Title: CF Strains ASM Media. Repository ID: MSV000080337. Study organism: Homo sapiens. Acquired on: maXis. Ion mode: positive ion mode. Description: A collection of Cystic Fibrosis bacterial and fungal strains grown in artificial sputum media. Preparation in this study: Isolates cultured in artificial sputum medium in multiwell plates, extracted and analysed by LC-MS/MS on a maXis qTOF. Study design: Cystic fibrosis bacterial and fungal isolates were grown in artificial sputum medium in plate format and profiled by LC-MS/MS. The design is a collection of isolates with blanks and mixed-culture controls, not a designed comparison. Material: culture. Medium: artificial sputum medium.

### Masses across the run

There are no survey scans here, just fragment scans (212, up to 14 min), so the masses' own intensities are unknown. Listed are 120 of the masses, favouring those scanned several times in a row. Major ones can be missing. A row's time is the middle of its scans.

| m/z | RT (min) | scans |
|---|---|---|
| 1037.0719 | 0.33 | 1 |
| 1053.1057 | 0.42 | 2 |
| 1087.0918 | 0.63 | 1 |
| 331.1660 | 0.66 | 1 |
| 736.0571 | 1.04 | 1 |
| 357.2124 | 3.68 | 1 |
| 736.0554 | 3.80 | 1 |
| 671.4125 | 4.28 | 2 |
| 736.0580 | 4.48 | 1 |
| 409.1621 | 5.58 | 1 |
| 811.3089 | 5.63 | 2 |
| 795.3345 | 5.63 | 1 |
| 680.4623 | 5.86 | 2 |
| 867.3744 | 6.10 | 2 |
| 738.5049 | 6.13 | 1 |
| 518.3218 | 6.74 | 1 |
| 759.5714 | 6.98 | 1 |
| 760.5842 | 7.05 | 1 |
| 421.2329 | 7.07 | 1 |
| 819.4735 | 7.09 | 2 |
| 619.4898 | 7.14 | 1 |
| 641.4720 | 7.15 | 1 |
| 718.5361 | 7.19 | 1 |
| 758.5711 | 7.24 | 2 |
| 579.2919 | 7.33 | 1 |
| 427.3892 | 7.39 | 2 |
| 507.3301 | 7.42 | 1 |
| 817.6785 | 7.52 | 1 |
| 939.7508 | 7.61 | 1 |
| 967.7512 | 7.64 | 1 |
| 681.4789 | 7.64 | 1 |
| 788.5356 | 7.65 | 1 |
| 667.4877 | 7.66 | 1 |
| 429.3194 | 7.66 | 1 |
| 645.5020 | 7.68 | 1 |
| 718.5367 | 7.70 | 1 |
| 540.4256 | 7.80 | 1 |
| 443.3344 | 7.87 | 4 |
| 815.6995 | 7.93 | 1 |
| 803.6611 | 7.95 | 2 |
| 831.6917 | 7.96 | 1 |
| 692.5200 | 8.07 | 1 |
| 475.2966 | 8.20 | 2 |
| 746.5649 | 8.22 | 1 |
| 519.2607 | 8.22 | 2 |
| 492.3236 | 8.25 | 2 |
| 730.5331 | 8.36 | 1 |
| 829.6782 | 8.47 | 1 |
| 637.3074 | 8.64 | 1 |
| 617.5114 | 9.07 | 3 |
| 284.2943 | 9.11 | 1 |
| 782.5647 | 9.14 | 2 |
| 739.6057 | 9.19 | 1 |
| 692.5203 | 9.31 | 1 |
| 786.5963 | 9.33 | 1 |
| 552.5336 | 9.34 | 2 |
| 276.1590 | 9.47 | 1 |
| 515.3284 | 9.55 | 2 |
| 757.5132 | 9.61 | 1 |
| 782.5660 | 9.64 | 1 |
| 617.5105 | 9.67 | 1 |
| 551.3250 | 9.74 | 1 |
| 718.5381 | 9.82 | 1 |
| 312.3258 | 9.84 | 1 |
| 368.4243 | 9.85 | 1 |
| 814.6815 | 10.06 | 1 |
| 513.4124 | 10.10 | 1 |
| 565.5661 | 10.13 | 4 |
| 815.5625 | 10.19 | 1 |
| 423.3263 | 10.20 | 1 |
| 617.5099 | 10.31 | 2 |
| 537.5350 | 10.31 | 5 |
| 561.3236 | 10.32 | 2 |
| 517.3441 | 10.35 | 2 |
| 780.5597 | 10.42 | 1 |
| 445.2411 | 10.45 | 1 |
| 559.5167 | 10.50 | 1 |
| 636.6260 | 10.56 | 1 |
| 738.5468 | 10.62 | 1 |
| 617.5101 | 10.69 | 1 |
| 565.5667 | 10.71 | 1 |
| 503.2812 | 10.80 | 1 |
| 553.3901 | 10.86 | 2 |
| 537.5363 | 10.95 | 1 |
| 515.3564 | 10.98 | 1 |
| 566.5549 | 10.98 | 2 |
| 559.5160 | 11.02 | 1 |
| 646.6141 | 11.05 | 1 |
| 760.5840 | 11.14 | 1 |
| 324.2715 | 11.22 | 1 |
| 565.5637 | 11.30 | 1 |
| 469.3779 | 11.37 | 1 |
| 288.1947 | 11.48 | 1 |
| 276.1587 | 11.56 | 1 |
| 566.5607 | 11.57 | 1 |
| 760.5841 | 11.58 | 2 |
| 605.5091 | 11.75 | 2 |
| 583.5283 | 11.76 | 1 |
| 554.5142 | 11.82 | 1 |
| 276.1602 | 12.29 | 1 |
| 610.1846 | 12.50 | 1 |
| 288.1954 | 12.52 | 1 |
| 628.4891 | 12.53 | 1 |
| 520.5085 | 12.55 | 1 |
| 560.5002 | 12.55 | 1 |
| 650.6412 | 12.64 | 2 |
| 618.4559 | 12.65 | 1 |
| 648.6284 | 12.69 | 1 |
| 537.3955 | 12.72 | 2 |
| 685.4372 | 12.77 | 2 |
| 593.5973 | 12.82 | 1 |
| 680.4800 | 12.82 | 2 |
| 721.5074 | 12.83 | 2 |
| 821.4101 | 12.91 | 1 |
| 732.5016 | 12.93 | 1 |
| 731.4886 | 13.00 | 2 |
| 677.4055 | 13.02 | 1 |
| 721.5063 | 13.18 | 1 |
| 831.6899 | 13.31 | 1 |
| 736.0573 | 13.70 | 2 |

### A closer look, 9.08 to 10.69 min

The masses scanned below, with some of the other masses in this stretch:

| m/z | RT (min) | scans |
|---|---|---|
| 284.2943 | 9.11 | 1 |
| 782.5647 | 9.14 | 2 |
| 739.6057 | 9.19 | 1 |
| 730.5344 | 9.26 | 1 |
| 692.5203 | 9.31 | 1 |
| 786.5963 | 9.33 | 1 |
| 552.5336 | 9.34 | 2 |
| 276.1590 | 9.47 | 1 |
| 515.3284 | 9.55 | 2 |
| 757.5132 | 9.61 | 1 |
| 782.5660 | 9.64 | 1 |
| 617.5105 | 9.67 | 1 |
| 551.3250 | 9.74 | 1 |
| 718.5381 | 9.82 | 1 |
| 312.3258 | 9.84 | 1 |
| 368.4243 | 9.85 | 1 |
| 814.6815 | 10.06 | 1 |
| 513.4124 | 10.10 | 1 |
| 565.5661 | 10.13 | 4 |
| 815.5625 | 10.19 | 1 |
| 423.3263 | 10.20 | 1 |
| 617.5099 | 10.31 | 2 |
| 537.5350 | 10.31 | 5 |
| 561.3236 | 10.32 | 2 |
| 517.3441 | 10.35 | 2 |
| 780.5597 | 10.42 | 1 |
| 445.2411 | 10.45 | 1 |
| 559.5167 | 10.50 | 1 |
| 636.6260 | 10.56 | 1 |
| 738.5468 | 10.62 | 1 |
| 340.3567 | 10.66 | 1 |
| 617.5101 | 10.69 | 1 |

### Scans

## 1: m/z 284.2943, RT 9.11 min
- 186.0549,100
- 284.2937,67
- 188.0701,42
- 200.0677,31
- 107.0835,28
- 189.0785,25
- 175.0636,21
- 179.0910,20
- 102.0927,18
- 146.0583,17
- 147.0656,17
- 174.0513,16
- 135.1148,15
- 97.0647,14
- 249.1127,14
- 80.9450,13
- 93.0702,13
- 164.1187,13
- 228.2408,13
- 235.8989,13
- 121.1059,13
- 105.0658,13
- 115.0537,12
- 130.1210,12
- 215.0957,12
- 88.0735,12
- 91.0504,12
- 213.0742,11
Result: Tentative composition C18H38NO+. Much of the strong signal is not assigned to this ion.

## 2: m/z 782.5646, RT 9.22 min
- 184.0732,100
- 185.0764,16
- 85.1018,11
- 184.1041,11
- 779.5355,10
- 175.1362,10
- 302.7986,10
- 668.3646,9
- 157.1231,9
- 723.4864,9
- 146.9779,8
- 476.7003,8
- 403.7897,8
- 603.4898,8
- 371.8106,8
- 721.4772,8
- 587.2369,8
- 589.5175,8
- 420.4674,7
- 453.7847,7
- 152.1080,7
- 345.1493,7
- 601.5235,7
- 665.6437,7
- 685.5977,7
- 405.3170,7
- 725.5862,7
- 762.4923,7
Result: A weak lead: PC 36:4, C44H80NO8P, [M+H]+. Estimated probability 0.69.
Peaks: 85.1018 = C6H13+; 152.1080 = C9H14NO+; 157.1231 = C9H17O2+; 184.0732 = C5H15NO4P+; 345.1493 = C23H21O3+; 405.3170 = C29H41O+; 589.5175 = C38H69O4+ (loss of C6H12NO4P); 603.4898 = C38H68O3P+ (loss of C6H13NO5)

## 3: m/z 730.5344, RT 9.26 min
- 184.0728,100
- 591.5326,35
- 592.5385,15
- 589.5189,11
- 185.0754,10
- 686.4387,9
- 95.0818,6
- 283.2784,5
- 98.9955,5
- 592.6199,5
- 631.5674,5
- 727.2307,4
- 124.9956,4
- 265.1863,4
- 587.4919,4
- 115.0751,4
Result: Tentative composition C40H77NO8P+. Estimated probability 0.84. Class: Glycerophospholipids.
Peaks: 115.0751 = C6H11O2+; 184.0728 = C5H15NO4P+; 589.5189 = C38H69O4+ (loss of C2H8NO4P); 591.5326 = C38H71O4+ (loss of C2H6NO4P)

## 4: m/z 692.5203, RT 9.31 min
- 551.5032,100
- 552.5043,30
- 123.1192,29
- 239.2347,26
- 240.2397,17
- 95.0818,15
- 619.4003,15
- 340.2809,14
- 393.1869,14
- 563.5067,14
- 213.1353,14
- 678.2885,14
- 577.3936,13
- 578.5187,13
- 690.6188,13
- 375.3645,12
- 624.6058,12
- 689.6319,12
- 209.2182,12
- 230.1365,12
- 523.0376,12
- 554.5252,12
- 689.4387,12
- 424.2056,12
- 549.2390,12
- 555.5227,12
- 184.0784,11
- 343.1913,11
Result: Composition C37H75NO8P+; not identified further.

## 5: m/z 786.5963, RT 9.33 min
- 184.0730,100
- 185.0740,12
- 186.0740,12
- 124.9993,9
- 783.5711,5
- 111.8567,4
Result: Tentative composition C44H85NO8P+. This scan alone may not settle the call. Estimated probability 0.64.
Peaks: 124.9993 = C2H6O4P+; 184.0730 = C5H15NO4P+

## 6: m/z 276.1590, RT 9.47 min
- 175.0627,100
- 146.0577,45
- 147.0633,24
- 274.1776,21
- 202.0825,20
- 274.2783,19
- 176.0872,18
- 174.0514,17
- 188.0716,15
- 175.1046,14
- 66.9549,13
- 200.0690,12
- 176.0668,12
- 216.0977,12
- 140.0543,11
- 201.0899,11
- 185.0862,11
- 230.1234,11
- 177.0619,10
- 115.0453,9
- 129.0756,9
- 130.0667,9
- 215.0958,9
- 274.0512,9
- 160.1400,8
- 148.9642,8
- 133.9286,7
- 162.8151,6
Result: C16H22NO3+; most likely C16H21NO3 as [M+H]+. No structure assigned. Much of the strong signal is not assigned to this ion.

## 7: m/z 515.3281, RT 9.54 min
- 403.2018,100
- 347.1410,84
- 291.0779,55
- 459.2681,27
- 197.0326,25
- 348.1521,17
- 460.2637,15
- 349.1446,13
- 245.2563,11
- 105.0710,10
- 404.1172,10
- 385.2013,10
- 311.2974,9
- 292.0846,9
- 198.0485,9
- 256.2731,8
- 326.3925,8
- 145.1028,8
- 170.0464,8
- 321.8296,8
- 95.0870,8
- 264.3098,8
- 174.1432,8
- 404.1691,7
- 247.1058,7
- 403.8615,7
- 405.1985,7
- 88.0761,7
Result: Tentative composition C31H48O4P+. Estimated probability 0.58.
Peaks: 105.0710 = C8H9+; 291.0779 = C15H16O4P+; 347.1410 = C19H24O4P+ (loss of C12H24); 403.2018 = C23H32O4P+ (loss of C8H16); 459.2681 = C27H40O4P+ (loss of C4H8)

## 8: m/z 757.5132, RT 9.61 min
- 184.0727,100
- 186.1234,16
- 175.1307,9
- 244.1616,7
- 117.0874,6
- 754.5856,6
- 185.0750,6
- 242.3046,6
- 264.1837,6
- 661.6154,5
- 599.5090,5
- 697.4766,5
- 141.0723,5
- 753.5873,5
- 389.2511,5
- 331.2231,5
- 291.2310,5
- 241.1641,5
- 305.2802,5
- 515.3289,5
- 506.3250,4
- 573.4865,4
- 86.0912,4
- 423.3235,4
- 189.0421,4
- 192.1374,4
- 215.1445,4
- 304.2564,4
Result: A weak lead: PS O-34:5, C40H70NO9P, [M+NH4]+. Estimated probability 0.65.
Peaks: 184.0727 = C5H15NO4P+; 189.0421 = C6H10N2O3P+; 192.1374 = C12H18NO+; 215.1445 = C15H19O+; 291.2310 = C19H31O2+; 305.2802 = C16H37N2O3+; 331.2231 = C16H31N2O5+; 506.3250 = C25H49NO7P+; 697.4766 = C39H70O8P+ (loss of CH4N2O)

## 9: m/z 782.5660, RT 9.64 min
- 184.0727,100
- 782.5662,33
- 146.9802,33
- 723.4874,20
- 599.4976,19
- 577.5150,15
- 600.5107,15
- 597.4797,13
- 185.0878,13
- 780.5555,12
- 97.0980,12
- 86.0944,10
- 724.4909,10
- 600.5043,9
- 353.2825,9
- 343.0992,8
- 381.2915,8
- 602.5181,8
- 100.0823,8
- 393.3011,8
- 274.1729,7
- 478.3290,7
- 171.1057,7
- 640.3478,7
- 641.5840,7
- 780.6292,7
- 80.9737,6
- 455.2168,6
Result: Tentative composition C42H82NNaO8P+. Estimated probability 0.75. Class: Glycerophospholipids.
Peaks: 80.9737 = H2O3P+; 393.3011 = C24H41O4+; 455.2168 = C21H37NaO7P+; 641.5840 = C41H78NaO3+ (loss of CH4NO5P); 782.5662 = C42H82NNaO8P+ (precursor)

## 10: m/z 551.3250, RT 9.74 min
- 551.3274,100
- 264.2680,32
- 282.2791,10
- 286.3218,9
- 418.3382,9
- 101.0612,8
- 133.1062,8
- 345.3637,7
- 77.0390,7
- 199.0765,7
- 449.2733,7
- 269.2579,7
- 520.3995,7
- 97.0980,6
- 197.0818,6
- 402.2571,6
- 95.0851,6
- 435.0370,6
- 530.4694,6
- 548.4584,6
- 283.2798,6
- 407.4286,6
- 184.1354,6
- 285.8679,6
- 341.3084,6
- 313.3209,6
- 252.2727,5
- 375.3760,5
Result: Fragments with one fitting formula: 77.0390 C6H5+.

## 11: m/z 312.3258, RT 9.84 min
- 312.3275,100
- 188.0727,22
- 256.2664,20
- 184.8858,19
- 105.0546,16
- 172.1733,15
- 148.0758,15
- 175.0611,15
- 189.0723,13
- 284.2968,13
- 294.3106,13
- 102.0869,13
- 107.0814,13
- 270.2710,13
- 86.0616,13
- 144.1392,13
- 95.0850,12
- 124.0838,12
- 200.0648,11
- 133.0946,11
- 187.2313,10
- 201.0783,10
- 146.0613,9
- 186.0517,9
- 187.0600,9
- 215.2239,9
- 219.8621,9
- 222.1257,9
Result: Tentative composition C20H42NO+. Much of the strong signal is not assigned to this ion.

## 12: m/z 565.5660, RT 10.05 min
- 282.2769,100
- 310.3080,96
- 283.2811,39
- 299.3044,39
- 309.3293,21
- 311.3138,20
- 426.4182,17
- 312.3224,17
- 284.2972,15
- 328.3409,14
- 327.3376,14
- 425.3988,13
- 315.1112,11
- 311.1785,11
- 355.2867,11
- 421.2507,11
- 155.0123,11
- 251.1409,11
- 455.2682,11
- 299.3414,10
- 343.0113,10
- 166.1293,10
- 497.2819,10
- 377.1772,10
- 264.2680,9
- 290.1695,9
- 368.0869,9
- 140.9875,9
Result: [M+H]+ of C36H72N2O2; a weak lead is N-[2-(hexadecanoylamino)ethyl]octadecanamide, CCCCCCCCCCCCCCCCCC(=O)NCCNC(=O)CCCCCCCCCCCCCCC or something close to it. This scan alone may not settle the call. Estimated probability 0.69.
Peaks: 264.2680 = C18H34N+; 282.2769 = C18H36NO+; 284.2972 = C18H38NO+; 299.3044 = C18H39N2O+; 299.3414 = C19H43N2+; 310.3080 = C20H40NO+; 327.3376 = C20H43N2O+

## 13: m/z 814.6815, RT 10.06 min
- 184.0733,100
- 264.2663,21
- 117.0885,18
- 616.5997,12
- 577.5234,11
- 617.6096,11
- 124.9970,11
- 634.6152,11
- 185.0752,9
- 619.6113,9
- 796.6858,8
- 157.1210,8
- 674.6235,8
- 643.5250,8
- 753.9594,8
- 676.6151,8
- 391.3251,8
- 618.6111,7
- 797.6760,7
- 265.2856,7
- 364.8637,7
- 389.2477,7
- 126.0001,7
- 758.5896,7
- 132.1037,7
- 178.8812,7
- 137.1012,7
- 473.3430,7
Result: A weak lead: SM 41:3;O2, C46H89N2O6P, [M+NH4]+. Estimated probability 0.58.
Peaks: 124.9970 = C4HN2O3+; 473.3430 = C26H50O5P+; 619.6113 = C40H79N2O2+ (loss of C6H14NO4P)

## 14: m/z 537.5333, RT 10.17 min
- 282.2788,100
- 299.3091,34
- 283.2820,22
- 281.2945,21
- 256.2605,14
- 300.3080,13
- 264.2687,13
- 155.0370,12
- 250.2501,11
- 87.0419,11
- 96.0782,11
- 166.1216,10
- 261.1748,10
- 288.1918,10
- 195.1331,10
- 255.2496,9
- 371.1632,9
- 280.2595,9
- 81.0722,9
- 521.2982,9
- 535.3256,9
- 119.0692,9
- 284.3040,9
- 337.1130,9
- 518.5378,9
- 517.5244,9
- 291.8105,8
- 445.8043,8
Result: Tentative composition C34H69N2O2+. This scan alone may not settle the call. Estimated probability 0.77.
Ranked candidates for C34H68N2O2 [M+H]+: N-[2-(hexadecanoylamino)ethyl]hexadecanamide, CCCCCCCCCCCCCCCC(=O)NCCNC(=O)CCCCCCCCCCCCCCC (0.14); 2-hexyl-N-[2-(2-hexyldecanoylamino)ethyl]decanamide, CCCCCCCCC(CCCCCC)C(=O)NCCNC(=O)C(CCCCCC)CCCCCCCC (0.03); something else (0.83)
Peaks: 166.1216 = C10H16NO+; 264.2687 = C18H34N+; 281.2945 = C18H37N2+; 282.2788 = C18H36NO+

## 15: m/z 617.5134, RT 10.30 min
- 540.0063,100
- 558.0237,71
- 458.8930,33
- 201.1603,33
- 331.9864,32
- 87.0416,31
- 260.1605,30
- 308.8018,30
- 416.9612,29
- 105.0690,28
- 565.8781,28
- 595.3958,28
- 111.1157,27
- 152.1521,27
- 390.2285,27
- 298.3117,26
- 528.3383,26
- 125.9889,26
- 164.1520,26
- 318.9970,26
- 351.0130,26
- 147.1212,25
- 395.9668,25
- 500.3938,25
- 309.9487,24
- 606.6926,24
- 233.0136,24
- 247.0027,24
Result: Tentative composition C39H69O5+. Much of the strong signal is not assigned to this ion.

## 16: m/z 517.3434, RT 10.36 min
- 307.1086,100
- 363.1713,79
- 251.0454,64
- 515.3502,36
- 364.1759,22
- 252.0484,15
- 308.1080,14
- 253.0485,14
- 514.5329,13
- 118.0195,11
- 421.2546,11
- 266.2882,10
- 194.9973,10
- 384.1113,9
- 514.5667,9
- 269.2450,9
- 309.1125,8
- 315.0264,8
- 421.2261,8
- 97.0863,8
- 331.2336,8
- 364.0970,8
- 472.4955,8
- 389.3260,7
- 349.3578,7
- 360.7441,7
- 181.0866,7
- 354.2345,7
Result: C31H50O4P+; most likely C31H49O4P as [M+H]+. No structure assigned. Estimated probability 0.88. Class: Organic phosphoric acids and derivatives. This scan alone may not settle the call.
Ranked candidates for C31H49O4P [M+H]+: CC(C)OP(=O)(Oc1ccc(C(C)(C)C)cc1C(C)(C)C)Oc1ccc(C(C)(C)C)cc1C(C)(C)C (in silico) (0.13); CCCOP(=O)(Oc1ccc(C(C)(C)C)cc1C(C)(C)C)Oc1ccc(C(C)(C)C)cc1C(C)(C)C (in silico) (0.06); something else (0.81)
Peaks: 251.0454 = C12H12O4P+; 307.1086 = C16H20O4P+; 363.1713 = C20H28O4P+ (loss of C11H22)

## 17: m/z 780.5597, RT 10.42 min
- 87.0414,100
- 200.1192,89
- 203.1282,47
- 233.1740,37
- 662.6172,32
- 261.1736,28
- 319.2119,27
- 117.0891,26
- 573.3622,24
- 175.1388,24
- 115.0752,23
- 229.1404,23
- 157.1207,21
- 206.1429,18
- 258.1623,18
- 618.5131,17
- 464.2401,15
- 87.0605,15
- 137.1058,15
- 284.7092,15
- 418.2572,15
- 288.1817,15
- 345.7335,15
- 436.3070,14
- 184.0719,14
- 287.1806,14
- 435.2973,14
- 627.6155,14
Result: Tentative composition C44H79NO8P+. This scan alone may not settle the call. Estimated probability 0.72.
Peaks: 115.0752 = C6H11O2+; 184.0719 = C5H15NO4P+; 203.1282 = C10H19O4+; 233.1740 = C12H25O4+; 287.1806 = C22H23+; 288.1817 = C14H26NO5+; 436.3070 = C25H42NO5+; 464.2401 = C21H39NO8P+

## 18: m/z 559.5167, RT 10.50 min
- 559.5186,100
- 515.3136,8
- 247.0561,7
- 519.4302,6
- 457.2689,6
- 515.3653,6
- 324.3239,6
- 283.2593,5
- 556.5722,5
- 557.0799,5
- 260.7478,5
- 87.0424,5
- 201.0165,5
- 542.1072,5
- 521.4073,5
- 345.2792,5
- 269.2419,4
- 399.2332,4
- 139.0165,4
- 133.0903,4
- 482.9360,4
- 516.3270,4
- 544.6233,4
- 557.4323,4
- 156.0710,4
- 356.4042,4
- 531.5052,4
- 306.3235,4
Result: Tentative composition C34H68N2NaO2+. Another ion of the same compound would help confirm this.

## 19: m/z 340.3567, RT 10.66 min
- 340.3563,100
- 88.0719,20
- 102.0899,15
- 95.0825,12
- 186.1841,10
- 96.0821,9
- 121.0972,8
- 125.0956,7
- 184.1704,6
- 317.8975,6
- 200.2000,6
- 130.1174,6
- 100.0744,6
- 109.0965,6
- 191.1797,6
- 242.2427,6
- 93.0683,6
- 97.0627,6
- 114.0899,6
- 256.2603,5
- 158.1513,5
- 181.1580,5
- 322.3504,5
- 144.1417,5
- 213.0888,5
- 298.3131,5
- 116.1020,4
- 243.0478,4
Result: Composition C22H46NO+; not identified further.

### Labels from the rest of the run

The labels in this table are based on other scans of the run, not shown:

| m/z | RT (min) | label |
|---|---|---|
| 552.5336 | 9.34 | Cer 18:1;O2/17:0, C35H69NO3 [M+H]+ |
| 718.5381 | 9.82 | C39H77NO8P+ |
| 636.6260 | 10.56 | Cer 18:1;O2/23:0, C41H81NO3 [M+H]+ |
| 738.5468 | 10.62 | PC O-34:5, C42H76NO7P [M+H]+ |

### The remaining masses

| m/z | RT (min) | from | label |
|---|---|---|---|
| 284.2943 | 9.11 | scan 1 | tentatively C18H38NO+ (the spectrum may be mixed) |
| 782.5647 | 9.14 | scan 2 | tentatively PC 36:4, C44H80NO8P [M+H]+ |
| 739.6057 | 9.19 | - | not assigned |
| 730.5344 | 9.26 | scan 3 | tentatively C40H77NO8P+ |
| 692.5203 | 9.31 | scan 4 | probably C37H75NO8P+ |
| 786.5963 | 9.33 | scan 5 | tentatively C44H85NO8P+ |
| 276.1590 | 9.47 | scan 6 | probably C16H21NO3 [M+H]+ (the spectrum may be mixed) |
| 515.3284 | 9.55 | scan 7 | tentatively C31H48O4P+ |
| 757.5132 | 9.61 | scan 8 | tentatively PS O-34:5, C40H70NO9P [M+NH4]+ |
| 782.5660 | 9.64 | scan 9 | tentatively C42H82NNaO8P+ |
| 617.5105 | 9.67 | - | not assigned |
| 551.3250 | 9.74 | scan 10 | not assigned |
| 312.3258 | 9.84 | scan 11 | tentatively C20H42NO+ (the spectrum may be mixed) |
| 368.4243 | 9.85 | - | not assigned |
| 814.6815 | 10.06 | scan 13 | tentatively SM 41:3;O2, C46H89N2O6P [M+NH4]+ |
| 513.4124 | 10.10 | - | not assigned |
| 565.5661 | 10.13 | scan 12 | tentatively N-[2-(hexadecanoylamino)ethyl]octadecanamide or an isomer, C36H72N2O2 [M+H]+, usually a lab contaminant |
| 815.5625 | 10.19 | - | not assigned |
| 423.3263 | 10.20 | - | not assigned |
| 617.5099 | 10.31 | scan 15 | tentatively C39H69O5+ (the spectrum may be mixed) |
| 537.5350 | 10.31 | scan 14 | tentatively C34H69N2O2+ |
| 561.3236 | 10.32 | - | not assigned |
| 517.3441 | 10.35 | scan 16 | probably C31H49O4P [M+H]+ |
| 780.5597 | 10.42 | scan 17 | tentatively C44H79NO8P+ |
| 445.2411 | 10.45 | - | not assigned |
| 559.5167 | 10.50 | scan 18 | tentatively C34H68N2NaO2+ |
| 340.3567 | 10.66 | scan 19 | probably C22H46NO+ |
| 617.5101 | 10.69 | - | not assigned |